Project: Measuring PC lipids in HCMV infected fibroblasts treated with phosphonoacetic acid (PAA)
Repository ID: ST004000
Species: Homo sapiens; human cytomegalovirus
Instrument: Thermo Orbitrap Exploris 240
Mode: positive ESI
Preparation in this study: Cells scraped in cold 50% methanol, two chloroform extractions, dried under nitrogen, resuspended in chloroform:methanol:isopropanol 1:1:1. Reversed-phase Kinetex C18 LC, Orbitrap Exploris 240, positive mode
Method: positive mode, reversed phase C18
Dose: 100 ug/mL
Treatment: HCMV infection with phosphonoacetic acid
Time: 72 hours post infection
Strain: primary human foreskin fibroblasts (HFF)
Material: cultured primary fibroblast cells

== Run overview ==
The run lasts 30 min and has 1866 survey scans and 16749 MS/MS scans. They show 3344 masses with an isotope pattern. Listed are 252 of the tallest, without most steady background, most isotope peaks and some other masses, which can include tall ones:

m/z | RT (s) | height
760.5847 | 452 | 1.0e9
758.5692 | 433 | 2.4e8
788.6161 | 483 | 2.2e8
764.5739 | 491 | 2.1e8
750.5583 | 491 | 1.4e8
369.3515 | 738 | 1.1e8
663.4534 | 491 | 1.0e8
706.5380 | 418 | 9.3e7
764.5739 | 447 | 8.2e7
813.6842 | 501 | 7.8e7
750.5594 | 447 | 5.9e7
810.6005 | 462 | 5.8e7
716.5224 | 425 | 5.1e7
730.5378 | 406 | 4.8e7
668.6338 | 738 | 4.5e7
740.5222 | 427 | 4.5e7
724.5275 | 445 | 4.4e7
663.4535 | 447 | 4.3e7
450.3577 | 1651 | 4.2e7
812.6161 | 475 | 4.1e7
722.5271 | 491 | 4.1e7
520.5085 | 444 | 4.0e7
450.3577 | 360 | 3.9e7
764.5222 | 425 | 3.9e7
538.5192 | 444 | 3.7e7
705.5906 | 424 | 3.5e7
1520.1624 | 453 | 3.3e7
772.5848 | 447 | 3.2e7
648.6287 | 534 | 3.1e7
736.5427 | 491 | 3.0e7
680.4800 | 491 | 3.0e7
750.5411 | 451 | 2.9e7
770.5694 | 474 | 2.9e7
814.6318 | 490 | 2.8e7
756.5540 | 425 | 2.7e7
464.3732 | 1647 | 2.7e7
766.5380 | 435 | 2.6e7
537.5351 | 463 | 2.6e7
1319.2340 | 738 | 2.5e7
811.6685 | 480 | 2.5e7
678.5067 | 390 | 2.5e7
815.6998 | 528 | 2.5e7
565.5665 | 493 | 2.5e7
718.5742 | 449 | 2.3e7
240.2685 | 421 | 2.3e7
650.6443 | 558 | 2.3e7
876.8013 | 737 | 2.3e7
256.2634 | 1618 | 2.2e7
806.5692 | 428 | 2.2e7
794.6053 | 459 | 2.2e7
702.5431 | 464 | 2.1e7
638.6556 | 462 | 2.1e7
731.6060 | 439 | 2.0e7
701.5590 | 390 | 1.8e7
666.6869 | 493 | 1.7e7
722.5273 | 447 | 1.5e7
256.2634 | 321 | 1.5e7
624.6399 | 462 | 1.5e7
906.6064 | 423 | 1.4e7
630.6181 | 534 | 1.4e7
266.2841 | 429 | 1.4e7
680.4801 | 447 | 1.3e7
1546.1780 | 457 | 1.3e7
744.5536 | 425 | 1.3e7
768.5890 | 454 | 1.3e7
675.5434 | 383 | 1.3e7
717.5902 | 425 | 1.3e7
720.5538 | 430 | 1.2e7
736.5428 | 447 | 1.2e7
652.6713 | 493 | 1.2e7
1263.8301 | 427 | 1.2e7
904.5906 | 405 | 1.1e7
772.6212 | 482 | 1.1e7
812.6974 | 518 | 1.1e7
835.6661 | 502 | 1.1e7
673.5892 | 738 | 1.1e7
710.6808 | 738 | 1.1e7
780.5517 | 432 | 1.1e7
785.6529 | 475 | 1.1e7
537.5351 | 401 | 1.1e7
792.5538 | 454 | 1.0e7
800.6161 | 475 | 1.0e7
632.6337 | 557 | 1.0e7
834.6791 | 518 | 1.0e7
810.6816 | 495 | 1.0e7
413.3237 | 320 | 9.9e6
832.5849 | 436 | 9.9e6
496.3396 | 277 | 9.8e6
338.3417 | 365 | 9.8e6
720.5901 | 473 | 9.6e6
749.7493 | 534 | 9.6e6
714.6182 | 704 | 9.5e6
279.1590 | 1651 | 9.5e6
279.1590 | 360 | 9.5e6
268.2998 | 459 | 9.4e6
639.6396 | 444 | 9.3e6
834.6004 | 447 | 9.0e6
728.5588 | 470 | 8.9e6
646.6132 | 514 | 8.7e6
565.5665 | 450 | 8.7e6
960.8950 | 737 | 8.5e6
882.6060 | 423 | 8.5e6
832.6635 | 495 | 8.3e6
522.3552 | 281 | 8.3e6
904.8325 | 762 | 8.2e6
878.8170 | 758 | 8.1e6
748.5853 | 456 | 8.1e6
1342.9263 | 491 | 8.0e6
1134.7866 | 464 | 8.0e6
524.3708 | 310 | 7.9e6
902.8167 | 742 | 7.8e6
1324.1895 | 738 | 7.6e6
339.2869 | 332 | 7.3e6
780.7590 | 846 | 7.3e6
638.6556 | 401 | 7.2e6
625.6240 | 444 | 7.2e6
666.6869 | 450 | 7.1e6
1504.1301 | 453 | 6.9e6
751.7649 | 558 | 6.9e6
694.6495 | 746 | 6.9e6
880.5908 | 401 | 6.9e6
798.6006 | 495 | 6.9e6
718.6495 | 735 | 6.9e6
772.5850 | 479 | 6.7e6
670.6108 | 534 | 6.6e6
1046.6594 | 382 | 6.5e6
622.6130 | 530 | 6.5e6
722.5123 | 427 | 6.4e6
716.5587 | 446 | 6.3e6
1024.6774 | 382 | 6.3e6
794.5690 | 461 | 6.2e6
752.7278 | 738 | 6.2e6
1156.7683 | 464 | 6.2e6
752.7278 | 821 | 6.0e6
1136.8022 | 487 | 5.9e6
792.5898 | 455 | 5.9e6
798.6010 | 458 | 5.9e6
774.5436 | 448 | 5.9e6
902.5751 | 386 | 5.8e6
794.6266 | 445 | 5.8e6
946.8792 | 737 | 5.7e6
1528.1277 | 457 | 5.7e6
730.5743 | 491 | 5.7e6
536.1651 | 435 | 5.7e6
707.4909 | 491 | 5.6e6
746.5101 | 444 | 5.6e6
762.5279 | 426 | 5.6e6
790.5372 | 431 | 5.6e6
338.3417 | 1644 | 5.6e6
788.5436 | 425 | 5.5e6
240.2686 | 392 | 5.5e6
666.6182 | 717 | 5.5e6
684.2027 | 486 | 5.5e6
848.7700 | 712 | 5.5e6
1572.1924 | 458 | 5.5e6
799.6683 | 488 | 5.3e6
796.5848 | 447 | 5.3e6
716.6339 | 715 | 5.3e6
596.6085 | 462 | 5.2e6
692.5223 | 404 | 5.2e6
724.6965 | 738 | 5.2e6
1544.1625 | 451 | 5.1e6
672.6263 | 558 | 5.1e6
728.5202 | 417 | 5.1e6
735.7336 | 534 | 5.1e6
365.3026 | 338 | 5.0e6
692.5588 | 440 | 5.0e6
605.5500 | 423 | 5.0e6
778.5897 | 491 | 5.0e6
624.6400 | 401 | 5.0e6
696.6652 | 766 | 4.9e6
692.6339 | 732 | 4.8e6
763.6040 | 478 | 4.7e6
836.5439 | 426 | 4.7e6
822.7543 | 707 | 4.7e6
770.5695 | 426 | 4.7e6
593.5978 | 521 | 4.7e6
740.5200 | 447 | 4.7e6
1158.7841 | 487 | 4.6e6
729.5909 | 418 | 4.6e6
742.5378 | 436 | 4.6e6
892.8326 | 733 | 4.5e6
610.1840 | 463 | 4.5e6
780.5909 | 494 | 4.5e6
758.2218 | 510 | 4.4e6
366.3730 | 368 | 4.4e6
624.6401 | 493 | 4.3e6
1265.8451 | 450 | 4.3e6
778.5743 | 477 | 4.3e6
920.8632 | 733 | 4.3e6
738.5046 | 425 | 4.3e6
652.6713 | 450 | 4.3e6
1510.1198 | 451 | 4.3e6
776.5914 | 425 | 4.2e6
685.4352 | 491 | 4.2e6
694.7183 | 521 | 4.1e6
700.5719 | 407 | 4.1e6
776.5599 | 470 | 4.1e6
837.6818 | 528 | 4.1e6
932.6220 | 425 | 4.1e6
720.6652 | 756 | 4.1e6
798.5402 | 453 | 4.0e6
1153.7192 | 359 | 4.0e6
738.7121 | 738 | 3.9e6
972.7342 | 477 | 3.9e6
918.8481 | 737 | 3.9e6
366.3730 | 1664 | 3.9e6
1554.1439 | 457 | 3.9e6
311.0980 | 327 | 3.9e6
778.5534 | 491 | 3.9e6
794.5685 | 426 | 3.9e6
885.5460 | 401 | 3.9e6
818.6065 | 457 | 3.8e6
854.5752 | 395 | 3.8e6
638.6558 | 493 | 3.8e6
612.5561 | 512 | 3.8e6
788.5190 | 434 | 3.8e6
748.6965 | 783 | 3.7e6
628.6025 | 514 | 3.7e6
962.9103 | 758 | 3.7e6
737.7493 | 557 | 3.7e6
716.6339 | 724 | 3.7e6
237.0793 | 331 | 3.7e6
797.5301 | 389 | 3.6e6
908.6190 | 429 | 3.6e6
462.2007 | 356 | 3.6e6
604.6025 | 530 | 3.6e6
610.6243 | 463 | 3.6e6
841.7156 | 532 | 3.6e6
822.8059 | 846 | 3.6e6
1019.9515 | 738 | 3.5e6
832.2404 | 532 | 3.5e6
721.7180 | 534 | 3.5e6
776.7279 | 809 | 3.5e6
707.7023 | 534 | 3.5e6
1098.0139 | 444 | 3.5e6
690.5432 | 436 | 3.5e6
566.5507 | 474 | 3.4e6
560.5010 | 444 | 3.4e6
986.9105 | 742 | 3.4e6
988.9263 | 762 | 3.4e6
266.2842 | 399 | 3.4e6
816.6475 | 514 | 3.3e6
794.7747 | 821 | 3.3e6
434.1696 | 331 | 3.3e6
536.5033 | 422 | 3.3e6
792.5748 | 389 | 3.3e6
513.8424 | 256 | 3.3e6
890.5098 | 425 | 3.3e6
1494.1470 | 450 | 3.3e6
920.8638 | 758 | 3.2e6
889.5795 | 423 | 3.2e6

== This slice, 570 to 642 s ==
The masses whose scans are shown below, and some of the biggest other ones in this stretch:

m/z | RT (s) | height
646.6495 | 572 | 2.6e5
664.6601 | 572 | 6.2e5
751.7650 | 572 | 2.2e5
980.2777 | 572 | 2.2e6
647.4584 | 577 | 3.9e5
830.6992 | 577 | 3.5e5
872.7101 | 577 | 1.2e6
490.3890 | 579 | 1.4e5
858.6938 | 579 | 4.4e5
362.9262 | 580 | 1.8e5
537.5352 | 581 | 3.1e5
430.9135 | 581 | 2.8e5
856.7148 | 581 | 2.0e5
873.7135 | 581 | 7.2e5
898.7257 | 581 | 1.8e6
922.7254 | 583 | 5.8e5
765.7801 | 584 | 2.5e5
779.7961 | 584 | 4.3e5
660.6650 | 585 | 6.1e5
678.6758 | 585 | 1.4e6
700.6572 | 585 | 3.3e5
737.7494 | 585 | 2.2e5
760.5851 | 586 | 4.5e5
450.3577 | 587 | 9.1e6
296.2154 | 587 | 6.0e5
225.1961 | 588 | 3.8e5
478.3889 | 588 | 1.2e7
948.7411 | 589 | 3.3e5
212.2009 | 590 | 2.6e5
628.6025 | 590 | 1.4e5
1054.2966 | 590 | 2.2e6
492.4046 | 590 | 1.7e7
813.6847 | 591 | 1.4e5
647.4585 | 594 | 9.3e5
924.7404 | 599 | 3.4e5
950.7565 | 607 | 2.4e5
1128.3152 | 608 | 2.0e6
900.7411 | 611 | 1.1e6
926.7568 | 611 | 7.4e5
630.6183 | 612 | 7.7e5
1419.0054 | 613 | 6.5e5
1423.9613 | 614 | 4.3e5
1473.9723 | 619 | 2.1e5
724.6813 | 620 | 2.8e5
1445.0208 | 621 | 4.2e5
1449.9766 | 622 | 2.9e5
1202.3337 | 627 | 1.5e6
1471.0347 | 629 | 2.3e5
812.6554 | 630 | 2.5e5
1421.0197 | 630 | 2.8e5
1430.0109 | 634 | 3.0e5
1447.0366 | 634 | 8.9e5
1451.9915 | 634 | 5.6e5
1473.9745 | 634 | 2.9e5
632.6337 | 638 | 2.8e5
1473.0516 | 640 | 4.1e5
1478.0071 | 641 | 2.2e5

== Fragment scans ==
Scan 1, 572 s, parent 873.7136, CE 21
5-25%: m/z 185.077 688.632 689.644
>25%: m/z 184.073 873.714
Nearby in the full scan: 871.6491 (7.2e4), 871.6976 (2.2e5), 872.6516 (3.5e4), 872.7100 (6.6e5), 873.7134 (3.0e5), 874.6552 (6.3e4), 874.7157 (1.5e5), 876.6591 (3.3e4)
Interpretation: Probably PC 42:1, C50H98NO8P, as [M+H]+. What was isolated is the M+1 isotope of that ion.

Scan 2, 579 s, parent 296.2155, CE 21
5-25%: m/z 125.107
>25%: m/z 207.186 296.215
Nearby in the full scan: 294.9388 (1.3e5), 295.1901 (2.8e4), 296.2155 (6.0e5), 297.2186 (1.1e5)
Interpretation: Ranked ion formulas (unconfirmed): C16H30N3S+, score 0.74. If right, neutral C16H29N3S, [M+H]+. If C16H30N3S+: peaks explained: 207.186 C13H23N2+, 125.107 C7H13N2+. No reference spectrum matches.

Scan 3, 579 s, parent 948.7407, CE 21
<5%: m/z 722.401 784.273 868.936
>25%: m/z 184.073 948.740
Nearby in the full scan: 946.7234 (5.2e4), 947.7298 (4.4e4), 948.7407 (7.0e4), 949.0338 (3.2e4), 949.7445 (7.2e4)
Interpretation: C56H103NO8P+; most likely C56H102NO8P as [M+H]+. No structure assigned.
Annotated peaks:
- 184.073: C5H15NO4P+
- 948.740: C56H103NO8P+ (precursor)

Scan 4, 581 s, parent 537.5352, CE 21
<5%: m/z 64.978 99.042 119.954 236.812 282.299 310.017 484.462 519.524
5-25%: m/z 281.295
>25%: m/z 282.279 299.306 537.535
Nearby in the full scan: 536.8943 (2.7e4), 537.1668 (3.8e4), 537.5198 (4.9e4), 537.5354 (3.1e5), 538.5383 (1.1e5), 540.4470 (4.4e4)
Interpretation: [M+H]+ of C34H68N2O2; probably N-[2-(hexadecanoylamino)ethyl]hexadecanamide, CCCCCCCCCCCCCCCC(=O)NCCNC(=O)CCCCCCCCCCCCCCC or a near isomer. Class: Fatty Acyls.
Annotated peaks:
- 281.295: C18H37N2+
- 282.279: C18H36NO+
- 299.306: C18H39N2O+
- 519.524: C34H67N2O+ loss of H2O
- 537.535: C34H69N2O2+ (precursor)

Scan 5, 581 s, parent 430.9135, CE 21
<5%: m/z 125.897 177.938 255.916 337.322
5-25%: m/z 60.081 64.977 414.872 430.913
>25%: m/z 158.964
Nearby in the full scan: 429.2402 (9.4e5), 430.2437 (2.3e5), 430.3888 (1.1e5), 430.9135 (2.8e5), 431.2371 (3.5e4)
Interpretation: Likely salt cluster ion. A better scan would help confirm this. The spectrum may be mixed.

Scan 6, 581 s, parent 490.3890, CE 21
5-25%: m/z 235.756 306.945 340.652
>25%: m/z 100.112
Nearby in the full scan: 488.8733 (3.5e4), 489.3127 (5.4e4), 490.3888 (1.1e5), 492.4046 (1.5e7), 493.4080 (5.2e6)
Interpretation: Ion formula C30H52NO4+; adduct and structure open. Class: Steroids and steroid derivatives.
Annotated peaks:
- 100.112: C6H14N+

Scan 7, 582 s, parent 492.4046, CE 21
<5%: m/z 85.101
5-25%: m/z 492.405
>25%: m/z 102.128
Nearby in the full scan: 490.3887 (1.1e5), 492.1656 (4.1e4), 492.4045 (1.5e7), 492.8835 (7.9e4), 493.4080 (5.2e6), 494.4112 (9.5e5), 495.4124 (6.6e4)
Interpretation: Tentatively CCCCCCNC(=O)CCC(C)C1CCC2C3C(O)CC4CC(O)CCC4(C)C3CC(O)C12C (C30H53NO4, [M+H]+).
Candidates for C30H53NO4 [M+H]+, with the chance of each:
- 0.51 CCCCCCNC(=O)CCC(C)C1CCC2C3C(O)CC4CC(O)CCC4(C)C3CC(O)C12C
- 0.04 CCCCCCNC(=O)CCC(C)C1CCC2C3C(O)C(O)C4CC(O)CCC4(C)C3CCC12C (in silico)
- 0.45 none of these
Annotated peaks:
- 102.128: C6H16N+
- 492.405: C30H54NO4+ (precursor)

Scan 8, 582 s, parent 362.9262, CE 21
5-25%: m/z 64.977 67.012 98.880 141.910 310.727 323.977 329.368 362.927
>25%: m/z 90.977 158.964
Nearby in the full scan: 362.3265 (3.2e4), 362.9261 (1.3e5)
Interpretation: Likely salt cluster ion.

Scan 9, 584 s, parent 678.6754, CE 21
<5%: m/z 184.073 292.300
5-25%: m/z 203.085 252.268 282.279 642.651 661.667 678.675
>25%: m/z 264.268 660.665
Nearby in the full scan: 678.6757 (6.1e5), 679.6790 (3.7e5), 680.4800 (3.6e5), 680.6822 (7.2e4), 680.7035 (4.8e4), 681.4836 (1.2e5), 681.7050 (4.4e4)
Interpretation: Fragments are those of a ceramide. Mass fits Cer 18:1;O2/26:0, C44H87NO3, as [M+H]+.
Annotated peaks:
- 252.268: C17H34N+
- 264.268: C18H34N+
- 282.279: C18H36NO+
- 292.300: C20H38N+
- 660.665: C44H86NO2+ loss of H2O
- 678.675: C44H88NO3+ (precursor)

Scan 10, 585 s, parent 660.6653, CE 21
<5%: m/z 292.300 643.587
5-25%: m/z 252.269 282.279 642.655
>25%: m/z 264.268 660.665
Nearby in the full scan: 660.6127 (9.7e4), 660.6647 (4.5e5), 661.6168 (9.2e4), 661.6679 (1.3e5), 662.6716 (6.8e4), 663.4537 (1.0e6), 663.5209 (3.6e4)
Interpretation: Appears at about the same time as scan 9, and the two masses fit one molecule, C44H87NO3, as [M+H]+ there and [M+H-H2O]+ here. The ion is then C44H86NO2+.
Annotated peaks:
- 252.269: C17H34N+
- 264.268: C18H34N+
- 282.279: C18H36NO+
- 292.300: C20H38N+
- 642.655: C44H84NO+ loss of H2O
- 660.665: C44H86NO2+ (precursor)

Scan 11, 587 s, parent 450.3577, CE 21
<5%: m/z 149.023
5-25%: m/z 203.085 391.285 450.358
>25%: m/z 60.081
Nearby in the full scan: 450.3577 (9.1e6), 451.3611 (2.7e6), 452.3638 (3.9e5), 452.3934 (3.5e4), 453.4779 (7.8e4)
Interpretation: Ion formula C27H48NO4+; adduct and structure open.
Annotated peaks:
- 60.081: C3H10N+
- 149.023: C8H5O3+
- 391.285: C24H39O4+ loss of C3H9N
- 450.358: C27H48NO4+ (precursor)

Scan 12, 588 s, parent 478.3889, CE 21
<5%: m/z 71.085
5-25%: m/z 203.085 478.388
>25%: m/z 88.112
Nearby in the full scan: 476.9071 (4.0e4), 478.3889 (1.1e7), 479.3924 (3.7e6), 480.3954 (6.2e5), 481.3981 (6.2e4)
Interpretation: Ion formula probably C29H52NO4+.
Annotated peaks:
- 71.085: C5H11+
- 88.112: C5H14N+
- 478.388: C29H52NO4+ (precursor)

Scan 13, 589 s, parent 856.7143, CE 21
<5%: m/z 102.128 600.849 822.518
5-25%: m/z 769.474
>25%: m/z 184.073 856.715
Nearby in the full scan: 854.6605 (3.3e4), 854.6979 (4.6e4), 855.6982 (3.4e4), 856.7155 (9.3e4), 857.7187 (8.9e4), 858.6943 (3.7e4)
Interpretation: ether phosphatidylcholine; PC O-42:2; C50H98NO7P; [M+H]+. Only the total of carbons and double bonds is known.
Annotated peaks:
- 102.128: C6H16N+
- 184.073: C5H15NO4P+
- 856.715: C50H99NO7P+ (precursor)

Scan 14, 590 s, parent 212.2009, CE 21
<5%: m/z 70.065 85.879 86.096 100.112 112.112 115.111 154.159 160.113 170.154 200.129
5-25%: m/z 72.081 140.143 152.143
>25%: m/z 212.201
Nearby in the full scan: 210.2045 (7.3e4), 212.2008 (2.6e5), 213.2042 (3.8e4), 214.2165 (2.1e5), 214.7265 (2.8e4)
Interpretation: Ion formula C13H26NO+; adduct and structure open.
Annotated peaks:
- 70.065: C4H8N+ loss of C9H18O
- 72.081: C4H10N+ loss of C9H16O
- 86.096: C5H12N+ loss of C8H14O
- 100.112: C6H14N+ loss of C7H12O
- 112.112: C7H14N+ loss of C6H12O
- 115.111: C7H15O+ loss of C6H11N
- 140.143: C9H18N+ loss of C4H8O
- 152.143: C10H18N+ loss of C3H8O
- 154.159: C10H20N+ loss of C3H6O
- 170.154: C10H20NO+ loss of C3H6
- 212.201: C13H26NO+ (precursor)

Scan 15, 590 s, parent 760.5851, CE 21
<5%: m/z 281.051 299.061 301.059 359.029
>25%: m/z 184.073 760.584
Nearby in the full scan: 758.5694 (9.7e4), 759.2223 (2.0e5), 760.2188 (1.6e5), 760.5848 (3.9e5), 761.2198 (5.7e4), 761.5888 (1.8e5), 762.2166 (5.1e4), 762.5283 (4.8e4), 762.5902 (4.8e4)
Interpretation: [M+H]+ of PC 34:1, C42H82NO8P (rule-based lipid annotation).
Annotated peaks:
- 184.073: C5H15NO4P+
- 760.584: C42H83NO8P+ (precursor)

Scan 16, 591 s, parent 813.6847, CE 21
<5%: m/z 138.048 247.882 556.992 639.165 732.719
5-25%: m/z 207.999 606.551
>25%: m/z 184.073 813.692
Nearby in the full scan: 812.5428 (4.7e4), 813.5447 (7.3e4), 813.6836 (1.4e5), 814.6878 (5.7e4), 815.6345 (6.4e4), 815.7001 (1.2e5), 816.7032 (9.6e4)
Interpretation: sphingomyelin; SM 42:2;O2; C47H93N2O6P; [M+H]+.
Annotated peaks:
- 184.073: C5H15NO4P+
- 813.692: C47H94N2O6P+ (precursor)

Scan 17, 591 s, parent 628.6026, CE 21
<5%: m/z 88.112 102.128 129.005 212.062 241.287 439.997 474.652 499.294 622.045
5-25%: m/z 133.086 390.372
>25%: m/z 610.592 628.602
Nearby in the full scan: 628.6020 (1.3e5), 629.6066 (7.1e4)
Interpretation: Ion formula probably C42H78NO2+.
Annotated peaks:
- 88.112: C5H14N+
- 102.128: C6H16N+
- 610.592: C42H76NO+ loss of H2O
- 628.602: C42H78NO2+ (precursor)

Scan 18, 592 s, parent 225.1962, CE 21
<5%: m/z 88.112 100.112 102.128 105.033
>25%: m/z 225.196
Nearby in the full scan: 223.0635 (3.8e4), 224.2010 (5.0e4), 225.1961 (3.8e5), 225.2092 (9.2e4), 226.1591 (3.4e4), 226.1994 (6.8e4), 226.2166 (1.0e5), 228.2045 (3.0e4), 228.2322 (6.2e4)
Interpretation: [M+H]+ of C13H24N2O: Dicyclohexylurea, O=C(NC1CCCCC1)NC1CCCCC1.
Candidates for C13H24N2O [M+H]+, with the chance of each:
- 0.92 Dicyclohexylurea, O=C(NC1CCCCC1)NC1CCCCC1
- 0.08 none of these
Annotated peaks:
- 88.112: C5H14N+ loss of C8H11NO
- 100.112: C6H14N+ from *NC1CCCCC1
- 102.128: C6H16N+ loss of C7H9NO
- 105.033: C7H5O+
- 225.196: C13H25N2O+ (precursor)

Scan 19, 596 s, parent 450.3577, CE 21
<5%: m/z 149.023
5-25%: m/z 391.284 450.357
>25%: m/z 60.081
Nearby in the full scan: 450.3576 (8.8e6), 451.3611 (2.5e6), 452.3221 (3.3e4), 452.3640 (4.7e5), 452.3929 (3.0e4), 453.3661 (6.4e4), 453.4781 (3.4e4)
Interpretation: Ion formula C27H48NO4+; adduct and structure open.
Annotated peaks:
- 60.081: C3H10N+
- 391.284: C24H39O4+ loss of C3H9N
- 450.357: C27H48NO4+ (precursor)

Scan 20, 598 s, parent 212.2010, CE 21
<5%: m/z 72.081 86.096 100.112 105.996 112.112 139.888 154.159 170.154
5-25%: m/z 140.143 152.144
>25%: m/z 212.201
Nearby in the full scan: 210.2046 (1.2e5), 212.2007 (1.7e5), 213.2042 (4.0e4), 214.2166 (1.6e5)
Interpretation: Ion formula C13H26NO+; adduct and structure open.
Annotated peaks:
- 72.081: C4H10N+ loss of C9H16O
- 86.096: C5H12N+ loss of C8H14O
- 100.112: C6H14N+ loss of C7H12O
- 112.112: C7H14N+ loss of C6H12O
- 140.143: C9H18N+ loss of C4H8O
- 152.144: C10H18N+ loss of C3H8O
- 154.159: C10H20N+ loss of C3H6O
- 170.154: C10H20NO+ loss of C3H6
- 212.201: C13H26NO+ (precursor)

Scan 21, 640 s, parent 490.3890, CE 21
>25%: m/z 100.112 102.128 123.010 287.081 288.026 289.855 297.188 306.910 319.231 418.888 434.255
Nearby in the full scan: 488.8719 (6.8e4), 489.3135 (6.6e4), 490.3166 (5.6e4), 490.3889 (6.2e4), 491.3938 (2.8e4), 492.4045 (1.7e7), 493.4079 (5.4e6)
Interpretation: Ion formula probably C30H52NO4+. Some main peaks are unassigned, so the spectrum may be mixed.

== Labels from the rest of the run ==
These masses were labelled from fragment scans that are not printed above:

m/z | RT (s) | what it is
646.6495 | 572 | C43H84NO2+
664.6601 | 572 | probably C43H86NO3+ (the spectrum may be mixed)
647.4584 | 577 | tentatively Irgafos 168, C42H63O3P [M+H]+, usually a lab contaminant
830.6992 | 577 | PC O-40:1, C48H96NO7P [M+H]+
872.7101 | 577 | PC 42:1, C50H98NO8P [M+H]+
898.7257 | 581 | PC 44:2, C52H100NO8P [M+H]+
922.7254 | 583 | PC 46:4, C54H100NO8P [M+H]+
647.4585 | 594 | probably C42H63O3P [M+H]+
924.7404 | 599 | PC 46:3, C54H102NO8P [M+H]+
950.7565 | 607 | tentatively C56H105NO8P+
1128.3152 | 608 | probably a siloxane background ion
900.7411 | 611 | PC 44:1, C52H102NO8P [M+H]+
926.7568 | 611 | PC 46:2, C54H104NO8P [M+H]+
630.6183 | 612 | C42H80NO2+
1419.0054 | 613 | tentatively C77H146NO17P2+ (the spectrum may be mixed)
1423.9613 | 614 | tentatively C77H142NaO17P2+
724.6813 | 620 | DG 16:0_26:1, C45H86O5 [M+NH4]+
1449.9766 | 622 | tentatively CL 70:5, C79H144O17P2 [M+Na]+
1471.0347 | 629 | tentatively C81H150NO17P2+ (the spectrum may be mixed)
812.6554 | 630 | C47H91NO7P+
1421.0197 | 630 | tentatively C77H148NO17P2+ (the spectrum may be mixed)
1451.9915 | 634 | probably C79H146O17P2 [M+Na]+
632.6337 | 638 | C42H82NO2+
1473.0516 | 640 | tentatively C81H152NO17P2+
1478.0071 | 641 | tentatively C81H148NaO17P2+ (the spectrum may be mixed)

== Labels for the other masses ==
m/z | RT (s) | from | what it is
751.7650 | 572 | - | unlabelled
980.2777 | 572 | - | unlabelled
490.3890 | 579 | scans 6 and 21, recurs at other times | C30H52NO4+ (perhaps background, or a peak's tail)
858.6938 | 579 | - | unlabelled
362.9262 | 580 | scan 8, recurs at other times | probably a salt cluster ion (perhaps background, or a peak's tail)
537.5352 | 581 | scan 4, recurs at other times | likely N-[2-(hexadecanoylamino)ethyl]hexadecanamide or an isomer, C34H68N2O2 [M+H]+, usually a lab contaminant (perhaps background, or a peak's tail)
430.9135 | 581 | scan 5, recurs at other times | probably a salt cluster ion (perhaps background, or a peak's tail)
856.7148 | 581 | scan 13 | PC O-42:2, C50H98NO7P [M+H]+
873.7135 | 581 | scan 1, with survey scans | probably an isotope peak of 872.7101
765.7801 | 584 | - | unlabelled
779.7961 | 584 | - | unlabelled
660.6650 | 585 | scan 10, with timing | probably [M+H-H2O]+ of the molecule that gives 678.6758 (Cer 18:1;O2/26:0)
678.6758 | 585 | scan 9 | Cer 18:1;O2/26:0, C44H87NO3 [M+H]+
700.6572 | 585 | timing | probably [M+Na]+ of the molecule that gives 678.6758 (Cer 18:1;O2/26:0)
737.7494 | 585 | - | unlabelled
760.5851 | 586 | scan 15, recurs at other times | PC 34:1, C42H82NO8P [M+H]+ (perhaps background, or a peak's tail)
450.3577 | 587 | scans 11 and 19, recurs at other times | C27H48NO4+ (perhaps background, or a peak's tail)
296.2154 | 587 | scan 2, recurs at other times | unlabelled (perhaps background, or a peak's tail)
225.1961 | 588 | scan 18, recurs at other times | Dicyclohexylurea, C13H24N2O [M+H]+, usually a lab contaminant (perhaps background, or a peak's tail)
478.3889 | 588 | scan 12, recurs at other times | tentatively C29H52NO4+ (perhaps background, or a peak's tail)
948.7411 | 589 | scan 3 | probably C56H102NO8P [M+H]+
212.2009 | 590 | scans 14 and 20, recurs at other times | C13H26NO+ (perhaps background, or a peak's tail)
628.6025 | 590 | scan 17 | tentatively C42H78NO2+
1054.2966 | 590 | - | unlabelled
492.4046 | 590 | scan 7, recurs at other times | tentatively CCCCCCNC(=O)CCC(C)C1CCC2C3C(O)CC4CC(O)CCC4(C)C3CC(O)C12C, C30H53NO4 [M+H]+ (perhaps background, or a peak's tail)
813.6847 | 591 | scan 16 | SM 42:2;O2, C47H93N2O6P [M+H]+
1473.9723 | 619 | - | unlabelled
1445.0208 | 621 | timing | probably [M+NH4]+ of the molecule that gives 1449.9766 (tentatively CL 70:5)
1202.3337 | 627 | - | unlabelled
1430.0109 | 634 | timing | probably [M+H]+ of the molecule that gives 1451.9915 (C79H146O17P2)
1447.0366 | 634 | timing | probably [M+NH4]+ of the molecule that gives 1451.9915 (C79H146O17P2)
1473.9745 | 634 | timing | probably [M+2Na-H]+ of the molecule that gives 1451.9915 (C79H146O17P2)

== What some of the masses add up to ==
- At 585 s, 3 masses probably come from one molecule, Cer 18:1;O2/26:0 (C44H87NO3): 678.6758 [M+H]+, 700.6572 [M+Na]+ and 660.6650 [M+H-H2O]+.
- At 622 s, 2 masses probably come from one molecule, tentatively CL 70:5 (C79H144O17P2): 1449.9766 [M+Na]+ and 1445.0208 [M+NH4]+.
- At 634 s, 4 masses probably come from one molecule, C79H146O17P2: 1451.9915 [M+Na]+, 1430.0109 [M+H]+, 1447.0366 [M+NH4]+ and 1473.9745 [M+2Na-H]+.